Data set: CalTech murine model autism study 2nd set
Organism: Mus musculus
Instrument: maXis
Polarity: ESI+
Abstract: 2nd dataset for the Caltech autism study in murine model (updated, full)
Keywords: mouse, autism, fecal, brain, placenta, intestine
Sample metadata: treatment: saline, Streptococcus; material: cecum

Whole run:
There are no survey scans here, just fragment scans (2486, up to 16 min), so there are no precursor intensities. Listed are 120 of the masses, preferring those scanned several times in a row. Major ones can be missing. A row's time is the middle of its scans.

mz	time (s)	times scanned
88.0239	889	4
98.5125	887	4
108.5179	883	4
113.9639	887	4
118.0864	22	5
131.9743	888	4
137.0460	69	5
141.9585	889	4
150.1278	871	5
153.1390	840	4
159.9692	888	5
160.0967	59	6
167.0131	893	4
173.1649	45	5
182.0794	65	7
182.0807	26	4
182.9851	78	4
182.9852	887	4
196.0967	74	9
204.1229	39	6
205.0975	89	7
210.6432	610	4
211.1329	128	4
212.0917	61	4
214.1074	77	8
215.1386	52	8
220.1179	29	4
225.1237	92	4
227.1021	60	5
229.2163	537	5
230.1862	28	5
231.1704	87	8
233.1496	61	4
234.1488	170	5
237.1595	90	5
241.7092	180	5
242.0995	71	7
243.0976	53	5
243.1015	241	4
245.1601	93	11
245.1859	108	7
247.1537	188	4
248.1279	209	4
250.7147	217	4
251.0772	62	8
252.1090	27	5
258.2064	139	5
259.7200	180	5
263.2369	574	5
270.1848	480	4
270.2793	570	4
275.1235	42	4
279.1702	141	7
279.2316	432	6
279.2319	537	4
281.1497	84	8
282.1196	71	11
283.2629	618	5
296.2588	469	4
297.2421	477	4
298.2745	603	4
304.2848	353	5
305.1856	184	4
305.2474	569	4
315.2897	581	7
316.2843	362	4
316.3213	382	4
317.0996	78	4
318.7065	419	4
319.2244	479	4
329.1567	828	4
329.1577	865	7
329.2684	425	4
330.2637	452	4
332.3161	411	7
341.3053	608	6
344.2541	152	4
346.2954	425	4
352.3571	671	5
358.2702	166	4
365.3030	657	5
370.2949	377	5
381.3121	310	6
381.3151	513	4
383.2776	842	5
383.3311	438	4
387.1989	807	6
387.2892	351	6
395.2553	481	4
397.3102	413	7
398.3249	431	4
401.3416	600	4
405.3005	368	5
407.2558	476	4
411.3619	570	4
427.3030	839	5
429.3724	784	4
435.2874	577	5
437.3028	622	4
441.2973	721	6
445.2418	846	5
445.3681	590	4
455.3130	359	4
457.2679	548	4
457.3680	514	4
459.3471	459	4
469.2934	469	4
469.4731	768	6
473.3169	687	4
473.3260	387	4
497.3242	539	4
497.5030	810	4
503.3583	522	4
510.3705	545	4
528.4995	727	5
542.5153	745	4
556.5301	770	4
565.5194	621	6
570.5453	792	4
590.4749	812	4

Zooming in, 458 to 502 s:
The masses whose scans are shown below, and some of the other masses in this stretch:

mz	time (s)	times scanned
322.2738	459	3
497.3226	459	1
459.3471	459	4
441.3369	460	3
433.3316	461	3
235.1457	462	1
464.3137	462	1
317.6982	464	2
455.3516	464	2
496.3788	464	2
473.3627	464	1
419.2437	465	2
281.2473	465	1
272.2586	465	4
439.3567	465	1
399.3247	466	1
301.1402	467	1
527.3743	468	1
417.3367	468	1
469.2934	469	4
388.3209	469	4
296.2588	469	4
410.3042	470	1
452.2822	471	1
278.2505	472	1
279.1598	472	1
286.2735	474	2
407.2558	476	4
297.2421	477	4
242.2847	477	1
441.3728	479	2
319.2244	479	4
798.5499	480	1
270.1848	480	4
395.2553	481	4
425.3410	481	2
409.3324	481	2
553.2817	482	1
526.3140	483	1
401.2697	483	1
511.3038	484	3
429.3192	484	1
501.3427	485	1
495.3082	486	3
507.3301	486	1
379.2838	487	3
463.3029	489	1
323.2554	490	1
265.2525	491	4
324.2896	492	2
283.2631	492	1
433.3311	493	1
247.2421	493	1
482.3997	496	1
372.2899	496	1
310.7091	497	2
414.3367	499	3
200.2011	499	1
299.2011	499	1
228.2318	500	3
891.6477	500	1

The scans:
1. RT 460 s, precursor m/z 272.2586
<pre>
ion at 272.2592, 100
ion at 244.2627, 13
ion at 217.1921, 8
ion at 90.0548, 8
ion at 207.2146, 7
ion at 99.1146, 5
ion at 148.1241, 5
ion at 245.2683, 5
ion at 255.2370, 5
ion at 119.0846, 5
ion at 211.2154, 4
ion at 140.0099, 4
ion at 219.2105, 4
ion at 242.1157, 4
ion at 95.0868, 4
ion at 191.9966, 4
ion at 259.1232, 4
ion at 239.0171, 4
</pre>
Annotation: The ion is C16H34NO2+.

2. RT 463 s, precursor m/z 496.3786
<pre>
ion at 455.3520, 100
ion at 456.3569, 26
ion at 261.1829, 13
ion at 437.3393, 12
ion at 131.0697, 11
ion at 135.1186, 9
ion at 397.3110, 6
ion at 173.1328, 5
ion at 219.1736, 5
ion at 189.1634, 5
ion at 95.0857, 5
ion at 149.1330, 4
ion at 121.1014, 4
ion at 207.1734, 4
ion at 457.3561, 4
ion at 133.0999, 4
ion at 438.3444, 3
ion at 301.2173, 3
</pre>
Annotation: The ion is C32H50NO3+. Another ion of the same compound would help confirm this.
Peak assignments: m/z 455.3520 C30H47O3+ | m/z 437.3393 C30H45O2+ | m/z 397.3110 C27H41O2+ | m/z 219.1736 C15H23O+ | m/z 189.1634 C14H21+ | m/z 173.1328 C13H17+ | m/z 149.1330 C11H17+ | m/z 131.0697 C6H11O3+ | m/z 121.1014 C9H13+ | m/z 95.0857 C7H11+

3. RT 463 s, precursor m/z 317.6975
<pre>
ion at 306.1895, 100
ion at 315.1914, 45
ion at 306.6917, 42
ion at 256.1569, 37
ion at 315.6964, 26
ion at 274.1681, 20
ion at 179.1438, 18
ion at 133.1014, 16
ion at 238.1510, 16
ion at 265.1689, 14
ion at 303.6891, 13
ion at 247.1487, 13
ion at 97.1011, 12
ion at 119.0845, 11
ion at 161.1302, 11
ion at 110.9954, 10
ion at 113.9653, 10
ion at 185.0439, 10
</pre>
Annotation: Small ions: 97.1011 C7H13+. No formula scored well. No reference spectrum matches.

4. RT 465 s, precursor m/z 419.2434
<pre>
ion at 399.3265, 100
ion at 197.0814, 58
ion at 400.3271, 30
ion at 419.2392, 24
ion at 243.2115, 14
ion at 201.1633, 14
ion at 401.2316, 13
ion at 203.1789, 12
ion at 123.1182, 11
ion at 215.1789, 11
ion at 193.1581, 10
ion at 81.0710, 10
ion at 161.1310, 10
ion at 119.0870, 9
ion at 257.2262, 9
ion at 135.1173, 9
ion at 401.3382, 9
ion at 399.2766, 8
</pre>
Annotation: Ion formula probably C24H35O6+. This scan alone may not settle the call.
Peak assignments: m/z 419.2392 C24H35O6+ precursor | m/z 401.2316 C24H33O5+ | m/z 257.2262 C19H29+ | m/z 243.2115 C18H27+ | m/z 215.1789 C16H23+ | m/z 203.1789 C15H23+ | m/z 201.1633 C15H21+ | m/z 197.0814 C10H13O4+ | m/z 193.1581 C13H21O+ | m/z 135.1173 C10H15+ | m/z 123.1182 C9H15+ | m/z 119.0870 C9H11+ | m/z 81.0710 C6H9+

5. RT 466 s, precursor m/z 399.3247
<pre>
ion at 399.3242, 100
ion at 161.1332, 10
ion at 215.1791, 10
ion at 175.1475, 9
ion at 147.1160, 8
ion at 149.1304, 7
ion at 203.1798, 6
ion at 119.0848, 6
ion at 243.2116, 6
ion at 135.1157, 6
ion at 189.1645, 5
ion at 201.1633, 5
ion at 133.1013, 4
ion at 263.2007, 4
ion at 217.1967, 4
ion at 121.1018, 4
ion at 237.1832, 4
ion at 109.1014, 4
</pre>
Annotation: The ion is C27H43O2+.
Peak assignments: m/z 399.3242 C27H43O2+ precursor | m/z 263.2007 C17H27O2+ | m/z 243.2116 C18H27+ | m/z 217.1967 C16H25+ | m/z 215.1791 C16H23+ | m/z 203.1798 C15H23+ | m/z 201.1633 C15H21+ | m/z 189.1645 C14H21+ | m/z 175.1475 C13H19+ | m/z 161.1332 C12H17+ | m/z 147.1160 C11H15+ | m/z 133.1013 C10H13+ | m/z 121.1018 C9H13+ | m/z 119.0848 C9H11+ | m/z 109.1014 C8H13+

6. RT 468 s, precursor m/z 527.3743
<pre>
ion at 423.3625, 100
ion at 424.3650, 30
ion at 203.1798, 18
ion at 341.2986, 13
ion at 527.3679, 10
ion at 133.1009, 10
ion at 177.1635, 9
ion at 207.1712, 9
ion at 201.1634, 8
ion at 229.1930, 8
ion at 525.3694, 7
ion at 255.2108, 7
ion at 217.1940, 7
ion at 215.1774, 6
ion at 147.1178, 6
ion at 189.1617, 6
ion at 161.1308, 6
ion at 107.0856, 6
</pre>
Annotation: The ion is C33H51O5+.
Peak assignments: m/z 527.3679 C33H51O5+ precursor | m/z 423.3625 C30H47O+ | m/z 255.2108 C19H27+ | m/z 217.1940 C16H25+ | m/z 203.1798 C15H23+ | m/z 201.1634 C15H21+ | m/z 177.1635 C13H21+ | m/z 147.1178 C11H15+ | m/z 133.1009 C10H13+ | m/z 107.0856 C8H11+

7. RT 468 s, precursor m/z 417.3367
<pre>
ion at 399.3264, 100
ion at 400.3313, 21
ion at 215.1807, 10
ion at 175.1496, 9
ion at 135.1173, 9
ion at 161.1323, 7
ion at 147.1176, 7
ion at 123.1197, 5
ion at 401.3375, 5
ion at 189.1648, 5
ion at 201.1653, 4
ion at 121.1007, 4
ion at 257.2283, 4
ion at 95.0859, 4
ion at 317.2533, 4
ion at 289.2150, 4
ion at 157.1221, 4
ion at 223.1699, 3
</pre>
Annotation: The ion is C27H45O3+. Class: Steroids and steroid derivatives.
Structure candidates, most likely first: 3beta,7beta-Dihydroxy-5beta-cholestan-26-oic acid, CC(CCCC(C)C1CCC2C3C(O)CC4CC(O)CCC4(C)C3CCC12C)C(=O)O as [M+H-H2O]+, p=0.15 | 3beta,12alpha-Dihydroxy-5beta-cholestan-26-oic acid, CC(CCCC(C)C1CCC2C3CCC4CC(O)CCC4(C)C3CC(O)C12C)C(=O)O as [M+H-H2O]+, p=0.05 | 3-hydroxy-5-cholestenoic acid, CC(CCCC(C)C1CCC2C3CC=C4CC(O)CCC4(C)C3CCC12C)C(=O)O as [M+H]+, p=0.04 | not listed, p=0.76
Peak assignments: m/z 399.3264 C27H43O2+ | m/z 257.2283 C19H29+ | m/z 215.1807 C16H23+ | m/z 201.1653 C15H21+ | m/z 189.1648 C14H21+ | m/z 175.1496 C13H19+ | m/z 161.1323 C12H17+ | m/z 147.1176 C11H15+ | m/z 135.1173 C10H15+ | m/z 121.1007 C9H13+ | m/z 95.0859 C7H11+

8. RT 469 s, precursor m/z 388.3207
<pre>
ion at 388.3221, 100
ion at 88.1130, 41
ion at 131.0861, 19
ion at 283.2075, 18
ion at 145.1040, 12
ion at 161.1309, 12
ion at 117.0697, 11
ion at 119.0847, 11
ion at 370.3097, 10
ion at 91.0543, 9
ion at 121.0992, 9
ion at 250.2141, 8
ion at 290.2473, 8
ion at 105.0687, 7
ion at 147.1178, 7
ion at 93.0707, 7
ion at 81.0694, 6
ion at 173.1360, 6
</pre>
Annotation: The ion is C25H42NO2+.
Structure candidates for C25H41NO2 [M+H]+, most likely first: CC1CC2C3CCC(=O)C3(C)CCC2C2(C)CCC(C=CCCCN)CC12O, p=0.14 | CC1CC2(O)CC(C=CCCCN)CCC2(C)C2CCC3(C)C(=O)CCC3C12, p=0.13 | CC12CCC3C(CC(CO)C4CC(C=CCCCN)CCC43C)C1CCC2=O, p=0.03 | not listed, p=0.70
Peak assignments: m/z 388.3221 C25H42NO2+ precursor | m/z 370.3097 C25H40NO+ | m/z 290.2473 C19H32NO+ | m/z 147.1178 C11H15+ | m/z 131.0861 C10H11+ | m/z 119.0847 C9H11+ | m/z 117.0697 C9H9+ | m/z 93.0707 C7H9+ | m/z 91.0543 C7H7+ | m/z 88.1130 C5H14N+ | m/z 81.0694 C6H9+

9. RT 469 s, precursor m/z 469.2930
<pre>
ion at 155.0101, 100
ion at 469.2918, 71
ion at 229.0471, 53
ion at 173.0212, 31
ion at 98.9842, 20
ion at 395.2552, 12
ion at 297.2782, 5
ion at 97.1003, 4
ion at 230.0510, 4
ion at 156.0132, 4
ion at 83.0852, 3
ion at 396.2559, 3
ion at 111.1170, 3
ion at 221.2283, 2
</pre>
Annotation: Lipid LPG O-16:1 (C22H45O8P, [M+H]+); chains and positions are not fixed.
Peak assignments: m/z 469.2918 C22H46O8P+ precursor | m/z 395.2552 C19H40O6P+ | m/z 297.2782 C19H37O2+ | m/z 229.0471 C6H14O7P+ | m/z 173.0212 C3H10O6P+ | m/z 155.0101 C3H8O5P+ | m/z 98.9842 H4O4P+ | m/z 97.1003 C7H13+

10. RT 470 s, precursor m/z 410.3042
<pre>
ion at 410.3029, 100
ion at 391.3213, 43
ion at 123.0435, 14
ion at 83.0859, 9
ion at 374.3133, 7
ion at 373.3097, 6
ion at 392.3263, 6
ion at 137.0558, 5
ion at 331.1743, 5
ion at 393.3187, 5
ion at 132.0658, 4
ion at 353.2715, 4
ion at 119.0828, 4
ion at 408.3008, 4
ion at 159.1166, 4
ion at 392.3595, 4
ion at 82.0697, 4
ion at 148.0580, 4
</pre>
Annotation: The ion is C25H41NNaO2+. Another ion of the same compound would help confirm this.

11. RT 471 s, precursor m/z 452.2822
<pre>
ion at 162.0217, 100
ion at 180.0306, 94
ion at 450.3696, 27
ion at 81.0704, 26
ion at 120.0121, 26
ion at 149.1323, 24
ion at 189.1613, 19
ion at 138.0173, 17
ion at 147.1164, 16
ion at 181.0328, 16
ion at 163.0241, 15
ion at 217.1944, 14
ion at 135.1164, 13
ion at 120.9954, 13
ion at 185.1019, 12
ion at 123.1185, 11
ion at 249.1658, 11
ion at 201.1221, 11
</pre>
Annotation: Ion formula probably C25H42NO4S+. This scan alone may not settle the call.
Structure candidates for C25H41NO4S [M+H]+, most likely first: CC(=O)NC(CS(=O)CC=C(C)CCC=C(C)CCC=C(C)CCC=C(C)C)C(=O)O, p=0.20 | not listed, p=0.80
Peak assignments: m/z 249.1658 C16H25S+ | m/z 217.1944 C16H25+ | m/z 180.0306 C8H6NO4+ | m/z 162.0217 C5H8NO3S+ | m/z 149.1323 C11H17+ | m/z 147.1164 C11H15+ | m/z 135.1164 C10H15+ | m/z 120.9954 C3H5O3S+ | m/z 120.0121 C3H6NO2S+ | m/z 81.0704 C6H9+

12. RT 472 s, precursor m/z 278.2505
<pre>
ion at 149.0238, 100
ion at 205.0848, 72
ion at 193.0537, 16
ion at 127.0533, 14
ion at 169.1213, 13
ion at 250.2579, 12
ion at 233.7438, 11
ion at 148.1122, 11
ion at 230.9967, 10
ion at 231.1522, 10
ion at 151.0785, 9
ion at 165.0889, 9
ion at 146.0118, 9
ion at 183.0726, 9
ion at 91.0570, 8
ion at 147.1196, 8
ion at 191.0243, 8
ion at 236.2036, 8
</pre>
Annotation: Ion formula probably C18H32NO+. Another ion of the same compound would help confirm this. Some main peaks are unassigned, so the spectrum may be mixed.

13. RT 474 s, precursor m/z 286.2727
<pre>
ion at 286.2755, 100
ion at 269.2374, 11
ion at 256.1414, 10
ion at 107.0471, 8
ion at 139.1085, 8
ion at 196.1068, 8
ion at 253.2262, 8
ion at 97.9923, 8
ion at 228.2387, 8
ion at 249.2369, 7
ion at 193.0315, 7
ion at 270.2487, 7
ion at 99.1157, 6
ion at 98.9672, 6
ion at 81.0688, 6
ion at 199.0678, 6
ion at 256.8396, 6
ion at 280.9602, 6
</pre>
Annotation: Ion formula probably C17H36NO2+. This scan alone may not settle the call.

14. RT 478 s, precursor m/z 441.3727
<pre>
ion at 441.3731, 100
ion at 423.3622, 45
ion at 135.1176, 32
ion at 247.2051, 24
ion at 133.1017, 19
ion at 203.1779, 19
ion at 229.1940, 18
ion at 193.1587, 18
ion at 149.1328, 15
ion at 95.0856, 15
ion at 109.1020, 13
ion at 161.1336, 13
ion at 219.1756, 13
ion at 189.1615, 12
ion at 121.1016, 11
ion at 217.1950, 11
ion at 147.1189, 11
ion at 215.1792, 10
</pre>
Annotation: Level 3: C30H48O2 | [M+H]+ | Soyaspongenol C or isomer | CC1(C)C=CC2(C)CCC3(C)C(=CCC4C5(C)CCC(O)C(C)(CO)C5CCC43C)C2C1.
Peak assignments: m/z 441.3731 C30H49O2+ precursor | m/z 423.3622 C30H47O+ | m/z 247.2051 C17H27O+ | m/z 229.1940 C17H25+ | m/z 219.1756 C15H23O+ | m/z 217.1950 C16H25+ | m/z 215.1792 C16H23+ | m/z 161.1336 C12H17+ | m/z 149.1328 C11H17+ | m/z 135.1176 C10H15+ | m/z 133.1017 C10H13+ | m/z 121.1016 C9H13+ | m/z 109.1020 C8H13+ | m/z 95.0856 C7H11+

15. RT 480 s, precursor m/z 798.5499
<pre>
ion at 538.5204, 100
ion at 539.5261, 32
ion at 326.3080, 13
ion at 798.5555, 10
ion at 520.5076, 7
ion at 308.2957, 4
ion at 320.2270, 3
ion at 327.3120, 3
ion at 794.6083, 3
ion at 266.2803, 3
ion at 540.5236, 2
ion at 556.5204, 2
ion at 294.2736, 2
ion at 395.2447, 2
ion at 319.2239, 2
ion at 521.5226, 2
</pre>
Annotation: A weak lead: PI-Cer 34:0;O3, C40H80NO12P, [M+H]+.
Peak assignments: m/z 798.5555 C40H81NO12P+ precursor | m/z 538.5204 C34H68NO3+ | m/z 520.5076 C34H66NO2+ | m/z 326.3080 C20H40NO2+

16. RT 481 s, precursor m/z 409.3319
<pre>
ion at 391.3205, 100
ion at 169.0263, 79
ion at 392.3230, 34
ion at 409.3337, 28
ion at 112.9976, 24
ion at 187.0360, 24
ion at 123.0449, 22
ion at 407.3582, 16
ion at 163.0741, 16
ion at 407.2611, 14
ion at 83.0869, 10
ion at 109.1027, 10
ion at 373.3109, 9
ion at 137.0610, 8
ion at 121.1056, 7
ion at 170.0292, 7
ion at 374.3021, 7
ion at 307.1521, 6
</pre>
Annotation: Ion formula probably C25H45O4+. Some main peaks are unassigned, so the spectrum may be mixed.

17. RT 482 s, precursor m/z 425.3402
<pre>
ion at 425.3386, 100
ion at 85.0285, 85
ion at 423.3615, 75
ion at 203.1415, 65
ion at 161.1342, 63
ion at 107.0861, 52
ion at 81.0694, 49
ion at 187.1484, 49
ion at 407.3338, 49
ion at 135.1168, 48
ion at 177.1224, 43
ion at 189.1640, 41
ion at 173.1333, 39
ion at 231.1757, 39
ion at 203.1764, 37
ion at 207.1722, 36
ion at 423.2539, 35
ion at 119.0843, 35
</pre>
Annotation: Ion formula probably C29H45O2+.

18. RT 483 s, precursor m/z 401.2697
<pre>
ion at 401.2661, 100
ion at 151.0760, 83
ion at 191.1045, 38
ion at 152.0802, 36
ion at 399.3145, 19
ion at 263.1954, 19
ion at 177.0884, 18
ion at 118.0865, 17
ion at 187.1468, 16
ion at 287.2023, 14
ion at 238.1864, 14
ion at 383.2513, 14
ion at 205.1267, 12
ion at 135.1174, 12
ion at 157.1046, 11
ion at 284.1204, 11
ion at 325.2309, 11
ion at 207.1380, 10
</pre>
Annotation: Ion formula probably C25H37O4+.

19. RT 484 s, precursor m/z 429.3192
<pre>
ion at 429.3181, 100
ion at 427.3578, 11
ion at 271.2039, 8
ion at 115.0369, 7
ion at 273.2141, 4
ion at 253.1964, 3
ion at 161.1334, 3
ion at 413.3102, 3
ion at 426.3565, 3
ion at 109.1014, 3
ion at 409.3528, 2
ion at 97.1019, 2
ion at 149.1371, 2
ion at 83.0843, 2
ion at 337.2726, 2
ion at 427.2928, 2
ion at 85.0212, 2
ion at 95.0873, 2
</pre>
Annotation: Small ions: 161.1334 C12H17+, 109.1014 C8H13+, 97.1019 C7H13+. No formula scored well. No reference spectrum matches.

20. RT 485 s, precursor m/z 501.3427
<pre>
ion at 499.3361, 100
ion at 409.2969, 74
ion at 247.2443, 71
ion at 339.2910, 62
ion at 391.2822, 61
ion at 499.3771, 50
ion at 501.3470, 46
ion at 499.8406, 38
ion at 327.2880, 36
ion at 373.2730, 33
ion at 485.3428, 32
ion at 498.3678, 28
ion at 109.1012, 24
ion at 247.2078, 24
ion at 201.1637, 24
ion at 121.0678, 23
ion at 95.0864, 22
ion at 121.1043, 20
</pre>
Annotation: Losses from the precursor: C6H10O5 to 339.2910. Small ions: 109.1012 C8H13+, 95.0864 C7H11+. No formula scored well. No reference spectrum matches.

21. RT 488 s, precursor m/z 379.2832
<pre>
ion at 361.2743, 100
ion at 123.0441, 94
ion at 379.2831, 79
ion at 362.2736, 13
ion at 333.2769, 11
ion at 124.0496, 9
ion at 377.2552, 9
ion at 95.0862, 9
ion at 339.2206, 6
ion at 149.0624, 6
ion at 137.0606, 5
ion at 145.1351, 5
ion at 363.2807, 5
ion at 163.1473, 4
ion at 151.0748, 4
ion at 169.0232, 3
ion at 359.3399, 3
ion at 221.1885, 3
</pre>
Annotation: Ion C23H39O4+, likely [M+H]+ of C23H38O4; structure open.
Structure candidates for C23H38O4 [M+H]+, most likely first: 17-(3,5-dihydroxyphenyl)heptadecanoic acid, O=C(O)CCCCCCCCCCCCCCCCc1cc(O)cc(O)c1 (in silico), p=0.10 | not listed, p=0.90
Peak assignments: m/z 379.2831 C23H39O4+ precursor | m/z 361.2743 C23H37O3+ | m/z 333.2769 C22H37O2+ | m/z 163.1473 C12H19+ | m/z 137.0606 C8H9O2+ | m/z 123.0441 C7H7O2+ | m/z 95.0862 C7H11+

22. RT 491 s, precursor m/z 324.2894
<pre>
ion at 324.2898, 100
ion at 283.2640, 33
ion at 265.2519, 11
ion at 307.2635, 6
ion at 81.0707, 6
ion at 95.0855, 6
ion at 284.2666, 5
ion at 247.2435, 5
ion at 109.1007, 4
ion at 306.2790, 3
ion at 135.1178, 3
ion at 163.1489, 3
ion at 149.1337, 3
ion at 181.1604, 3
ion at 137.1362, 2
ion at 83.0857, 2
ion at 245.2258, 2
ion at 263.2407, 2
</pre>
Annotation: Ion formula probably C20H38NO2+.
Peak assignments: m/z 324.2898 C20H38NO2+ precursor | m/z 307.2635 C20H35O2+ | m/z 306.2790 C20H36NO+ | m/z 283.2640 C18H35O2+ | m/z 265.2519 C18H33O+ | m/z 247.2435 C18H31+ | m/z 245.2258 C18H29+ | m/z 181.1604 C12H21O+ | m/z 163.1489 C12H19+ | m/z 149.1337 C11H17+ | m/z 135.1178 C10H15+ | m/z 109.1007 C8H13+ | m/z 95.0855 C7H11+ | m/z 83.0857 C6H11+ | m/z 81.0707 C6H9+

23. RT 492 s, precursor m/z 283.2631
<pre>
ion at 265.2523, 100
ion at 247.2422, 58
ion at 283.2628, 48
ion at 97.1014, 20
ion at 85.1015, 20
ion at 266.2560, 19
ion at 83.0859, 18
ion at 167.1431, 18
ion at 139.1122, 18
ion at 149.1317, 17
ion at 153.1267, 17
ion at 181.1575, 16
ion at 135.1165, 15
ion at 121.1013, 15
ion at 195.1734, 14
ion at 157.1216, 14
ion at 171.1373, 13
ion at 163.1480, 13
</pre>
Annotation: The ion is C18H35O2+.
Peak assignments: m/z 283.2628 C18H35O2+ precursor | m/z 265.2523 C18H33O+ | m/z 247.2422 C18H31+ | m/z 195.1734 C13H23O+ | m/z 171.1373 C10H19O2+ | m/z 167.1431 C11H19O+ | m/z 157.1216 C9H17O2+ | m/z 153.1267 C10H17O+ | m/z 149.1317 C11H17+ | m/z 139.1122 C9H15O+ | m/z 135.1165 C10H15+ | m/z 121.1013 C9H13+ | m/z 97.1014 C7H13+ | m/z 85.1015 C6H13+ | m/z 83.0859 C6H11+

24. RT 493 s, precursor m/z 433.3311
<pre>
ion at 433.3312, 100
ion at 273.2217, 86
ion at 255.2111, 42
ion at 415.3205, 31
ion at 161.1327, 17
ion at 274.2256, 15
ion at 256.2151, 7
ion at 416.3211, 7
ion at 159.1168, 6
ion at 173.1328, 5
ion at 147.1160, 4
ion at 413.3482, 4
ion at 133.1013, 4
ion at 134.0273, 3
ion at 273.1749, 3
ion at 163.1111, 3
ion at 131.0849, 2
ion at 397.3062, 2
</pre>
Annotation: Ion C27H45O4+, likely [M+H]+ of C27H44O4; structure open.
Peak assignments: m/z 433.3312 C27H45O4+ precursor | m/z 415.3205 C27H43O3+ | m/z 273.2217 C19H29O+ | m/z 255.2111 C19H27+ | m/z 173.1328 C13H17+ | m/z 161.1327 C12H17+ | m/z 159.1168 C12H15+ | m/z 147.1160 C11H15+ | m/z 133.1013 C10H13+

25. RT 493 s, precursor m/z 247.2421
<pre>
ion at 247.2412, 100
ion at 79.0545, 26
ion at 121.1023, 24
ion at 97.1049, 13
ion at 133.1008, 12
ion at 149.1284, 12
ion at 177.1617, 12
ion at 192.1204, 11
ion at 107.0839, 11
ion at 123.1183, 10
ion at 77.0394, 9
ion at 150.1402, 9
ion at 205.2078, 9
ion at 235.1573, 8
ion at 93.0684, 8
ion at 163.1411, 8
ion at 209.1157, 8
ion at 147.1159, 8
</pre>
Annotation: The ion is C18H31+.

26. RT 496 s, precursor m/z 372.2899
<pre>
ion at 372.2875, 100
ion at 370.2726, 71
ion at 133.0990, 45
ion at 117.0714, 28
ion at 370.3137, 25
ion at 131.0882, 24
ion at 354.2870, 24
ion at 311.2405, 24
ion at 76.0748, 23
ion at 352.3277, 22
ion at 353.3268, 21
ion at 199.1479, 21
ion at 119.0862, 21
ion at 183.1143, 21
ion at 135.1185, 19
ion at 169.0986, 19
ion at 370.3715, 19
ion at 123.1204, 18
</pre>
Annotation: Ion formula probably C24H38NO2+. Some main peaks are unassigned, so the spectrum may be mixed.

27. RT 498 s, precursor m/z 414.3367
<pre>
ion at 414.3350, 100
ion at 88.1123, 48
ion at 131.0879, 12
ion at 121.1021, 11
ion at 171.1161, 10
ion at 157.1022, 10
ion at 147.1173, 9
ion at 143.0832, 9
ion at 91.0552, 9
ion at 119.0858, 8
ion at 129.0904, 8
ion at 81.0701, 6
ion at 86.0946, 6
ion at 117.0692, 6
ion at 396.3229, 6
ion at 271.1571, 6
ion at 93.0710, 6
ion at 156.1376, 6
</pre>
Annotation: Ion formula probably C27H44NO2+.
Peak assignments: m/z 414.3350 C27H44NO2+ precursor | m/z 171.1161 C13H15+ | m/z 157.1022 C12H13+ | m/z 156.1376 C9H18NO+ | m/z 147.1173 C11H15+ | m/z 129.0904 C7H13O2+ | m/z 121.1021 C9H13+ | m/z 119.0858 C9H11+ | m/z 117.0692 C9H9+ | m/z 93.0710 C7H9+ | m/z 91.0552 C7H7+ | m/z 88.1123 C5H14N+ | m/z 81.0701 C6H9+

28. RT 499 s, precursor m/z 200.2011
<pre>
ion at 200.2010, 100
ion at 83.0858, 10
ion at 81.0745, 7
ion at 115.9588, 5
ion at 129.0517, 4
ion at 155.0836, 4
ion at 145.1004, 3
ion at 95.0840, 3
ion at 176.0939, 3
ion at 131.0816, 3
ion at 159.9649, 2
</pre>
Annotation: The ion is C12H26NO+.

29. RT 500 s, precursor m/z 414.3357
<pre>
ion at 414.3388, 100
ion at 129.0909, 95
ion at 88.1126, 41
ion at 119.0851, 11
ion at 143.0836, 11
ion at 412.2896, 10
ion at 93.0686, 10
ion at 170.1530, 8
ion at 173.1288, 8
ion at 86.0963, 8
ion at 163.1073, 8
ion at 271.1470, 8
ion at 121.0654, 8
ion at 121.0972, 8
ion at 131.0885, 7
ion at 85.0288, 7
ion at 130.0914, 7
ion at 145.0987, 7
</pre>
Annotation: Ion formula probably C27H44NO2+. This scan alone may not settle the call.
Structure candidates for C27H43NO2 [M+H]+, most likely first: Rubijervine, CC1CCC2C(C)C3C(CC4C5CC=C6CC(O)CCC6(C)C5CC(O)C43C)N2C1, p=0.23 | Ebeiedinone, CC1CCC2C(C)C3CCC4C(CC5C4CC(=O)C4CC(O)CCC45C)C3CN2C1, p=0.08 | Solasodine, CC1CCC2(NC1)OC1CC3C4CC=C5CC(O)CCC5(C)C4CCC3(C)C1C2C, p=0.06 | Isorubijervine, CC1CCC2C(C)C3C(CC4C5CC=C6CC(O)CCC6(C)C5CCC43CO)N2C1, p=0.03 | not listed, p=0.60
Peak assignments: m/z 414.3388 C27H44NO2+ precursor | m/z 170.1530 C10H20NO+ | m/z 129.0909 C7H13O2+ | m/z 121.0654 C8H9O+ | m/z 119.0851 C9H11+ | m/z 88.1126 C5H14N+ | m/z 86.0963 C5H12N+ | m/z 85.0288 C4H5O2+

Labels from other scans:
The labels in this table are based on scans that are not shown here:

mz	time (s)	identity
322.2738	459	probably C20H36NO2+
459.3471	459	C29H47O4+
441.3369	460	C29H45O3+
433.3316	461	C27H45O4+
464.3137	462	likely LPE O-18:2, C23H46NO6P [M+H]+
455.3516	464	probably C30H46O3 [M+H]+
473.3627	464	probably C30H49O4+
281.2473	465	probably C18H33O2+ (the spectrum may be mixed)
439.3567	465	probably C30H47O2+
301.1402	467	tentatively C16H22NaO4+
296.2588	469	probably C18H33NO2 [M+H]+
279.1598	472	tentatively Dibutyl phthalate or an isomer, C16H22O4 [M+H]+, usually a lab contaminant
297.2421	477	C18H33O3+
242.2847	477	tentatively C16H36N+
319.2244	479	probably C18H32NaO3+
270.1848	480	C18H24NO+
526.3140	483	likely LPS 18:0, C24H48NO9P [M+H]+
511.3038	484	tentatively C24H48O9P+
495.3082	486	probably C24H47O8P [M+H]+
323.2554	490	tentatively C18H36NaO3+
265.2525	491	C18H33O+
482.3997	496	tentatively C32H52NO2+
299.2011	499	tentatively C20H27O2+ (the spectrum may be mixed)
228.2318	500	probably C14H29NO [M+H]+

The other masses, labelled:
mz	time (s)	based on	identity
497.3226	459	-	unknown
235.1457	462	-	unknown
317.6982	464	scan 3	unknown
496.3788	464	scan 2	probably C32H50NO3+
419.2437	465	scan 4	tentatively C24H35O6+
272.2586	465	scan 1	probably C16H34NO2+
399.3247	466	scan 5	C27H43O2+
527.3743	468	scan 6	C33H51O5+
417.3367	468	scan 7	C27H45O3+
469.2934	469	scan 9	LPG O-16:1, C22H45O8P [M+H]+
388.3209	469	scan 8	C25H42NO2+
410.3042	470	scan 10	probably C25H41NNaO2+
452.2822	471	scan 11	tentatively C25H42NO4S+
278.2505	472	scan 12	tentatively C18H32NO+ (the spectrum may be mixed)
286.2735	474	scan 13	tentatively C17H36NO2+
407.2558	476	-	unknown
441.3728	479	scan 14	tentatively Soyaspongenol C or an isomer, C30H48O2 [M+H]+
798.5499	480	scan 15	tentatively PI-Cer 34:0;O3, C40H80NO12P [M+H]+
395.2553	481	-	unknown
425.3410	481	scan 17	tentatively C29H45O2+
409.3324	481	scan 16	tentatively C25H45O4+ (the spectrum may be mixed)
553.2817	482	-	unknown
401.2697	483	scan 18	tentatively C25H37O4+
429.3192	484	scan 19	unknown
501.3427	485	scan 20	unknown
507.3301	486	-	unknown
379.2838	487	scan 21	probably C23H38O4 [M+H]+
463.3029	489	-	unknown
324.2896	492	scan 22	tentatively C20H38NO2+
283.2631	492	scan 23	C18H35O2+
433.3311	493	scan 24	probably C27H44O4 [M+H]+
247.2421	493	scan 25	probably C18H31+
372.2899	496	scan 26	tentatively C24H38NO2+ (the spectrum may be mixed)
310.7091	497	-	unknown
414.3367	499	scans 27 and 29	tentatively C27H44NO2+
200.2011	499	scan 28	probably C12H26NO+
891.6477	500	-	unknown